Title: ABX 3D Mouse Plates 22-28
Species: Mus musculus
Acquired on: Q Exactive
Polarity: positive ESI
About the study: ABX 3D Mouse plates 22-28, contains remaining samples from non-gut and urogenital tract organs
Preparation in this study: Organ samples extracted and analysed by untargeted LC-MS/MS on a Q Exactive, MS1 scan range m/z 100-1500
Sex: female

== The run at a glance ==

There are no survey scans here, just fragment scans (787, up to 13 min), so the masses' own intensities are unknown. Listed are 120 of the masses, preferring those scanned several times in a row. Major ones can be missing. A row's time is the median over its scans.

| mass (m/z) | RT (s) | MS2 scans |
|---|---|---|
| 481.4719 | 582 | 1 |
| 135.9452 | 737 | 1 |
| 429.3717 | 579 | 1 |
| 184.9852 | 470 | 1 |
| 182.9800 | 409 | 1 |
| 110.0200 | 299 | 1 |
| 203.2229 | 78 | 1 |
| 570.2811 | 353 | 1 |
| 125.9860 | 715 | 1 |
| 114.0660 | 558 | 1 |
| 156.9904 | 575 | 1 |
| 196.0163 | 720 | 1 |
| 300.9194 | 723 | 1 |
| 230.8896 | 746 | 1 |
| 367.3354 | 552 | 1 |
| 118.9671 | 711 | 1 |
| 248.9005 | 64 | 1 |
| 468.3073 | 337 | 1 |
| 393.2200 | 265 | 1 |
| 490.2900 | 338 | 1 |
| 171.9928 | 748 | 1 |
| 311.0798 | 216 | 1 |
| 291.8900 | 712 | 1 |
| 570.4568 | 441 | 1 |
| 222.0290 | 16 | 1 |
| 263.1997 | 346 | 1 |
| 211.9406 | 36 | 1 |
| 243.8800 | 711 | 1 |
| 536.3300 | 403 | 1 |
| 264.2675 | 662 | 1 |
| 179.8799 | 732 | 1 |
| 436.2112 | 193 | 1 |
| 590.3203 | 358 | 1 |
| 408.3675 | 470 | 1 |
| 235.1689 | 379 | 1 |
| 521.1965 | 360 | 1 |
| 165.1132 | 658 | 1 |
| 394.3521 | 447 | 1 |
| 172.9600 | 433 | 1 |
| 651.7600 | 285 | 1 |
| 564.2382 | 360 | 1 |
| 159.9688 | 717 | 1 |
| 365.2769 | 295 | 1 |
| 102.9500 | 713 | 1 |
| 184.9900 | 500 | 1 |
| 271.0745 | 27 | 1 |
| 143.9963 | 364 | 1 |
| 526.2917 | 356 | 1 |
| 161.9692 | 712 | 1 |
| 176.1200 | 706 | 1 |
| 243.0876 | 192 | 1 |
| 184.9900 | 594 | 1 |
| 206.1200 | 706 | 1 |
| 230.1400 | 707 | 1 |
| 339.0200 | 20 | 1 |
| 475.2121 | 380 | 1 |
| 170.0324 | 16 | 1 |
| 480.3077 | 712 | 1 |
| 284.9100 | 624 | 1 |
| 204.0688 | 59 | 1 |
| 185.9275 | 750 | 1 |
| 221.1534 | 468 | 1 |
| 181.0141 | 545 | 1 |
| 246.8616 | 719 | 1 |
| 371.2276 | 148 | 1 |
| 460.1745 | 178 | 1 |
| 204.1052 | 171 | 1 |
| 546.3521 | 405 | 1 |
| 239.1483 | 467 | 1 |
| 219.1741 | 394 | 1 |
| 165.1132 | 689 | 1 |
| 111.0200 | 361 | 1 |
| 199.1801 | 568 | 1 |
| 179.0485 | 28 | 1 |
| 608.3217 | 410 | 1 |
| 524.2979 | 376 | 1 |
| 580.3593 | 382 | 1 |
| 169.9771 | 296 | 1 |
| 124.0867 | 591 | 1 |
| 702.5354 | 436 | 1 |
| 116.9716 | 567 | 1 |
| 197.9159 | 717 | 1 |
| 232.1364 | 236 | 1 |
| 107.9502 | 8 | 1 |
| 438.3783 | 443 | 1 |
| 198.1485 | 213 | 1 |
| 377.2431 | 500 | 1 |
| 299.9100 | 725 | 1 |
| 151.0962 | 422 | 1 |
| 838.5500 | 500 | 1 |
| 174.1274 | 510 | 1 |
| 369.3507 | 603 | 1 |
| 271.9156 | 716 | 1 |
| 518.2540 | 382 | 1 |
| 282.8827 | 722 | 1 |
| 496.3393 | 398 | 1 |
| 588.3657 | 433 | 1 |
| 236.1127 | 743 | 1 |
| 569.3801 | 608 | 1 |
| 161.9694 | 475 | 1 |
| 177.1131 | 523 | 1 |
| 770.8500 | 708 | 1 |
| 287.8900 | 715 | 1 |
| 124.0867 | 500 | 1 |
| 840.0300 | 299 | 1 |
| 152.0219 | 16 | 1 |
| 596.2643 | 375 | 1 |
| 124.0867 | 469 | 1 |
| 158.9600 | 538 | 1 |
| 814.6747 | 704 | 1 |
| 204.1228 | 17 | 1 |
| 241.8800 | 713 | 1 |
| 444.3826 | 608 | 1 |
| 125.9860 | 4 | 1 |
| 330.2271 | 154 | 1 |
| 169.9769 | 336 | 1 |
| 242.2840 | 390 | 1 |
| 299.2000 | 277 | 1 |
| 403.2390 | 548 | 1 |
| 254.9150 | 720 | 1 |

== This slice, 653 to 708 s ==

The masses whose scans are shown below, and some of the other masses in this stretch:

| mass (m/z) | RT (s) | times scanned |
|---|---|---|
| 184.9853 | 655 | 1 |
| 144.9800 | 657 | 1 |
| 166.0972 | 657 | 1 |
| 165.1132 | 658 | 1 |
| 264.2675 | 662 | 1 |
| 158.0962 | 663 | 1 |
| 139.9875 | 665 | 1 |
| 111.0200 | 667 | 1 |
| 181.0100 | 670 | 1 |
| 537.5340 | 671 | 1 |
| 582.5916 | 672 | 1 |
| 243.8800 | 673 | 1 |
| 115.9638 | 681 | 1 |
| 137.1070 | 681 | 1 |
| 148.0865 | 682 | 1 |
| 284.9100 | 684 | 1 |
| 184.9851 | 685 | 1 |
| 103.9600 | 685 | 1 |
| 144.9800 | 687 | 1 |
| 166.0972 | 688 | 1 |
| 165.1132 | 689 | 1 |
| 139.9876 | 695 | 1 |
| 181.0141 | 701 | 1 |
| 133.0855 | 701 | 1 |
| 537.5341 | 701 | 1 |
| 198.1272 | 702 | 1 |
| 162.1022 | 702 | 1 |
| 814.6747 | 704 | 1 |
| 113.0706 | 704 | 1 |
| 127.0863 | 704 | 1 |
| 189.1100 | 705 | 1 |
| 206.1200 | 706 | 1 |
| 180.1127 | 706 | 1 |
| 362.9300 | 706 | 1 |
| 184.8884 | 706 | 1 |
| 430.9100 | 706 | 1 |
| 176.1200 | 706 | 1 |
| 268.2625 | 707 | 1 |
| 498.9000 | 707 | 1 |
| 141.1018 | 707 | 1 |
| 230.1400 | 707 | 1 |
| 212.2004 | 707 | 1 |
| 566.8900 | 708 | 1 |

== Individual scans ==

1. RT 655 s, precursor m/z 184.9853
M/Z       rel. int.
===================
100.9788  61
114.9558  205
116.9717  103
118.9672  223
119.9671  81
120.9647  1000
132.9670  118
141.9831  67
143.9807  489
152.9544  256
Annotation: Likely inorganic or metal-containing ion.

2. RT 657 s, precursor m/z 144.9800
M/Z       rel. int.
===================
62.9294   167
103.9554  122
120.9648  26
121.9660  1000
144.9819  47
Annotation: Likely inorganic or metal-containing ion. A better scan would help confirm this.

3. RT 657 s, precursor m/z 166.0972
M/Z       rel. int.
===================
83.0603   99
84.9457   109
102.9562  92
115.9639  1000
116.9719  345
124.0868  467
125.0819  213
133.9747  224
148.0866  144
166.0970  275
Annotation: Best ion formula, uncertain: C8H12N3O+. A better scan would help confirm this. Some main peaks are unassigned, so the spectrum may be mixed.

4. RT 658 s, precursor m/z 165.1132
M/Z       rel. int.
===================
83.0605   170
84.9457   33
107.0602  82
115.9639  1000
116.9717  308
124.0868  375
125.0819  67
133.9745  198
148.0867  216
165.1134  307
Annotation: Ion formula C8H13N4+; adduct and structure open. A better scan would help confirm this. Some main peaks are unassigned, so the spectrum may be mixed.

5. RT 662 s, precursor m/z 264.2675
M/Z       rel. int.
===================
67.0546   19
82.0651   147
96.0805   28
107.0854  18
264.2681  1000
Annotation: Ion formula C18H34N+; adduct and structure open.
Assigned peaks:
  67.0546 = C5H7+
  82.0651 = C5H8N+
  96.0805 = C6H10N+
  107.0854 = C8H11+
  264.2681 = precursor

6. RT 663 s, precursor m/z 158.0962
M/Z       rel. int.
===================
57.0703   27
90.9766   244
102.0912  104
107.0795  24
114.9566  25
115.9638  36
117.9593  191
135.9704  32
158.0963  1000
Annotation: Likely inorganic or metal-containing ion. A better scan would help confirm this.

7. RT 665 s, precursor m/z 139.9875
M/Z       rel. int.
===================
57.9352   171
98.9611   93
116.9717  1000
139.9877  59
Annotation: Likely inorganic or metal-containing ion.

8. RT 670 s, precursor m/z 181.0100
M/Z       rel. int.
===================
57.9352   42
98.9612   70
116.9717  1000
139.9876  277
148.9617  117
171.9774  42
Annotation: Likely inorganic or metal-containing ion.

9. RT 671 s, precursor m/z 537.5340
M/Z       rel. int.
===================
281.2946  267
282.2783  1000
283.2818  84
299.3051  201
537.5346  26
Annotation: Tentatively N-[2-(hexadecanoylamino)ethyl]hexadecanamide, CCCCCCCCCCCCCCCC(=O)NCCNC(=O)CCCCCCCCCCCCCCC or a related isomer (C34H68N2O2, [M+H]+).
Assigned peaks:
  281.2946 = C18H37N2+
  282.2783 = C18H36NO+
  299.3051 = C18H39N2O+
  537.5346 = precursor

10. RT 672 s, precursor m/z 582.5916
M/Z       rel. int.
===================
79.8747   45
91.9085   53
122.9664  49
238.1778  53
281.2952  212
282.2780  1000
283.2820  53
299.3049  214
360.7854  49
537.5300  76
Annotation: Best ion formula, uncertain: C36H76N3O2+. Another ion of the same compound would help confirm this.
Assigned peaks:
  281.2952 = C18H37N2+
  282.2780 = C18H36NO+
  299.3049 = C18H39N2O+

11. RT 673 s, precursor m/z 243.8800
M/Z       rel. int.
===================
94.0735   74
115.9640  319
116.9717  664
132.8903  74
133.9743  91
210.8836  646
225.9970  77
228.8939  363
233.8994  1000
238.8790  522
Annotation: Likely inorganic or metal-containing ion.

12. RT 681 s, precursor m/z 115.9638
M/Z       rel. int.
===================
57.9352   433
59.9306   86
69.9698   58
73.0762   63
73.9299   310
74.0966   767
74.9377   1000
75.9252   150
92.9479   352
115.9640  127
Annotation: Likely inorganic or metal-containing ion.

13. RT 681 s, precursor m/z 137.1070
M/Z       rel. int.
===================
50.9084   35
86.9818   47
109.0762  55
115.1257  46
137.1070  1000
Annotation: C8H13N2+; most likely C8H12N2 as [M+H]+. No structure assigned.

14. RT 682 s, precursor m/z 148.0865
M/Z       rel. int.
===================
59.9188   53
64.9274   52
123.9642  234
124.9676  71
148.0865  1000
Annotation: Best ion formula, uncertain: C8H10N3+. A better scan would help confirm this.

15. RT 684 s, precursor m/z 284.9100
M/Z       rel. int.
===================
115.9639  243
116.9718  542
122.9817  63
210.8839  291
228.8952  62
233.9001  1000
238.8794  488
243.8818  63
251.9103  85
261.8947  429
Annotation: Likely inorganic or metal-containing ion.

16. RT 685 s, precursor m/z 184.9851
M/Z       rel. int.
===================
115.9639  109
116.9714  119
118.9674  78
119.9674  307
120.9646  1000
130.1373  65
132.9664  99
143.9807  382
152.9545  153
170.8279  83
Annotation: Likely inorganic or metal-containing ion.

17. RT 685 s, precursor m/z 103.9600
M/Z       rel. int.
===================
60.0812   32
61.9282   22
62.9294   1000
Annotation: Likely inorganic or metal-containing ion. A better scan would help confirm this.

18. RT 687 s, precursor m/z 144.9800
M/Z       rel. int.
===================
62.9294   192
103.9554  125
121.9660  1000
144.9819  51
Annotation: Likely inorganic or metal-containing ion. A better scan would help confirm this.

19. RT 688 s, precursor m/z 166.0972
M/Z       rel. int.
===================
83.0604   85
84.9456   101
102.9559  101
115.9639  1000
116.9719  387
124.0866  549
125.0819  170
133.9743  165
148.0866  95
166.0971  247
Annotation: Ion formula C8H12N3O+; adduct and structure open. A better scan would help confirm this. Some main peaks are unassigned, so the spectrum may be mixed.

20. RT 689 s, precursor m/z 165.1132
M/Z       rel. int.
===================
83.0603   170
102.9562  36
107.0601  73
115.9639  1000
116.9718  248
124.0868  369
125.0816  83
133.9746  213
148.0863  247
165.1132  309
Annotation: Best ion formula, uncertain: C8H13N4+. Some main peaks are unassigned, so the spectrum may be mixed.

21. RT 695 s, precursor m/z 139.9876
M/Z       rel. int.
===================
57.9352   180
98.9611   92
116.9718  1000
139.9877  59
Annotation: Likely inorganic or metal-containing ion.

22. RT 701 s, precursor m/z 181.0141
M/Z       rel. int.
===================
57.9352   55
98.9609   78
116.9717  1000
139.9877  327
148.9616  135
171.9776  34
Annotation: Likely inorganic or metal-containing ion.

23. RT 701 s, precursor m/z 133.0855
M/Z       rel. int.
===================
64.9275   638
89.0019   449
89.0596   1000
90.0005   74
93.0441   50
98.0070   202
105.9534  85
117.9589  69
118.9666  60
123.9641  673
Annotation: Tentatively Paraldehyde, CC1OC(C)OC(C)O1 or a related isomer (C6H12O3, [M+H]+). Some main peaks are unassigned, so the spectrum may be mixed.

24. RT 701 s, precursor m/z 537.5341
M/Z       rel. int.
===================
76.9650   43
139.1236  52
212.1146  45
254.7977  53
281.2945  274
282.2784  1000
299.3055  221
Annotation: Likely N-[2-(hexadecanoylamino)ethyl]hexadecanamide, CCCCCCCCCCCCCCCC(=O)NCCNC(=O)CCCCCCCCCCCCCCC or a close isomer (C34H68N2O2, [M+H]+).
Assigned peaks:
  139.1236 = C8H15N2+
  281.2945 = C18H37N2+
  282.2784 = C18H36NO+
  299.3055 = C18H39N2O+

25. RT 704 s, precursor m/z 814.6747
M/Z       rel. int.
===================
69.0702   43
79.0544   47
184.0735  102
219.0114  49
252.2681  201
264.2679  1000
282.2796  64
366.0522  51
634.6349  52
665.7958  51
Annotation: Lipid HexCer 41:1;O3 (C47H91NO9, [M+H]+); chains and positions are not fixed.
Assigned peaks:
  69.0702 = C5H9+
  79.0544 = C6H7+
  252.2681 = C17H34N+
  264.2679 = C18H34N+
  282.2796 = C18H36NO+

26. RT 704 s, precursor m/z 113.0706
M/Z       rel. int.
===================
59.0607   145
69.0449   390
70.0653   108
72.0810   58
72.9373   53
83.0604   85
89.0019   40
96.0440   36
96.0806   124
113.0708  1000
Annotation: C5H9N2O+; most likely C5H8N2O as [M+H]+. No structure assigned.
Assigned peaks:
  59.0607 = C2H7N2+ (loss of C3H2O)
  69.0449 = C3H5N2+ (loss of C2H4O)
  70.0653 = C4H8N+ (loss of HNCO)
  83.0604 = C4H7N2+ (loss of CH2O)
  96.0440 = C5H6NO+ (loss of NH3)
  113.0708 = precursor
Possible structures for C5H8N2O [M+H]+ (probability):
  OCCn1ccnc1: 0.17
  none of these: 0.83

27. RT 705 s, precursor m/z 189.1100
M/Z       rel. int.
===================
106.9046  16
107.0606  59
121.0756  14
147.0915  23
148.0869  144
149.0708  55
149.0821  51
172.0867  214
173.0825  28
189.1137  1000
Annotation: Fragments with one fitting formula: 121.0756 C7H9N2+, 107.0606 C6H7N2+. No formula scored well. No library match.

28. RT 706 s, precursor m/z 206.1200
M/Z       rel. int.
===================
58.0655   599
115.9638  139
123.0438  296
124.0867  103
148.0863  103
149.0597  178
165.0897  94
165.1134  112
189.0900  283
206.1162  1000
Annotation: Fragments with one fitting formula: 58.0655 C3H8N+. No formula scored well. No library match.

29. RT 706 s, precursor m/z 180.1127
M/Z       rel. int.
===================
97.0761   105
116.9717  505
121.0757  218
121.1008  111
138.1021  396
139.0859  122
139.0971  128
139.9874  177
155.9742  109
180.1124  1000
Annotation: Best ion formula, uncertain: C9H14N3O+.

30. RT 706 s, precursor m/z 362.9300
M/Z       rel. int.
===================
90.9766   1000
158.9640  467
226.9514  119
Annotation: Likely salt cluster ion.

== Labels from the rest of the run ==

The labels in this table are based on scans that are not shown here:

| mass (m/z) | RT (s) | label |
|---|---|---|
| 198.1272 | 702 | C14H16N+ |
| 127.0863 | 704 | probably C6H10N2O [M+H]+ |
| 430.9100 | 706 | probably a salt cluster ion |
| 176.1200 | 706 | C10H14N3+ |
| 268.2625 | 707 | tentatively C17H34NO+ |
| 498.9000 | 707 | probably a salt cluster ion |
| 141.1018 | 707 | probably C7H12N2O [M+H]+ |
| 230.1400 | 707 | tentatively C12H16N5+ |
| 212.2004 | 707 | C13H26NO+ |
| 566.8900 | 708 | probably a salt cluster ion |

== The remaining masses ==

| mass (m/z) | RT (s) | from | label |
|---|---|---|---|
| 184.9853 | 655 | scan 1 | probably an inorganic or metal-containing ion |
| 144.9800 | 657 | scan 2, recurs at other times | probably an inorganic or metal-containing ion (perhaps background, or a peak's tail) |
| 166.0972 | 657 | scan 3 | tentatively C8H12N3O+ (the spectrum may be mixed) |
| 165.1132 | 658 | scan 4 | probably C8H13N4+ (the spectrum may be mixed) |
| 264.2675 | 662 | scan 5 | C18H34N+ |
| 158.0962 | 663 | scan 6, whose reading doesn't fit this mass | not assigned |
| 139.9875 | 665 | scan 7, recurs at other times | probably an inorganic or metal-containing ion (perhaps background, or a peak's tail) |
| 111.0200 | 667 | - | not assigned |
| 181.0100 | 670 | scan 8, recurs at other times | probably an inorganic or metal-containing ion (perhaps background, or a peak's tail) |
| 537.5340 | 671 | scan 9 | tentatively N-[2-(hexadecanoylamino)ethyl]hexadecanamide or an isomer, C34H68N2O2 [M+H]+, usually a lab contaminant |
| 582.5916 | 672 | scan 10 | tentatively C36H76N3O2+ |
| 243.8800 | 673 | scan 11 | probably an inorganic or metal-containing ion |
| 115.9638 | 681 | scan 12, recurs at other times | probably an inorganic or metal-containing ion (perhaps background, or a peak's tail) |
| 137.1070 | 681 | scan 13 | probably C8H12N2 [M+H]+ |
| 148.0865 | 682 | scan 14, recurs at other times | tentatively C8H10N3+ (perhaps background, or a peak's tail) |
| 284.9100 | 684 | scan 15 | probably an inorganic or metal-containing ion |
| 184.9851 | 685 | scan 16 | probably an inorganic or metal-containing ion |
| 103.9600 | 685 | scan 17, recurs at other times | probably an inorganic or metal-containing ion (perhaps background, or a peak's tail) |
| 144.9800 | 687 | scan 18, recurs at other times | probably an inorganic or metal-containing ion (perhaps background, or a peak's tail) |
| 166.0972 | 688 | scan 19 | probably C8H12N3O+ (the spectrum may be mixed) |
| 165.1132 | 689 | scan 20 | tentatively C8H13N4+ (the spectrum may be mixed) |
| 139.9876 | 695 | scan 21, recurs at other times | probably an inorganic or metal-containing ion (perhaps background, or a peak's tail) |
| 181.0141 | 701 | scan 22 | probably an inorganic or metal-containing ion |
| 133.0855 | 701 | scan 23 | tentatively Paraldehyde or an isomer, C6H12O3 [M+H]+ (the spectrum may be mixed) |
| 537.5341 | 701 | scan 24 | likely N-[2-(hexadecanoylamino)ethyl]hexadecanamide or an isomer, C34H68N2O2 [M+H]+, usually a lab contaminant |
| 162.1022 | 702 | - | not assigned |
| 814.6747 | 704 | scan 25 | HexCer 41:1;O3, C47H91NO9 [M+H]+ |
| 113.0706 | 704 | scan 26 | probably C5H8N2O [M+H]+ |
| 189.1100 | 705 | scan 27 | not assigned |
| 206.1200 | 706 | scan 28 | not assigned |
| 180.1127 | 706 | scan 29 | tentatively C9H14N3O+ |
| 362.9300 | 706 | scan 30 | probably a salt cluster ion |
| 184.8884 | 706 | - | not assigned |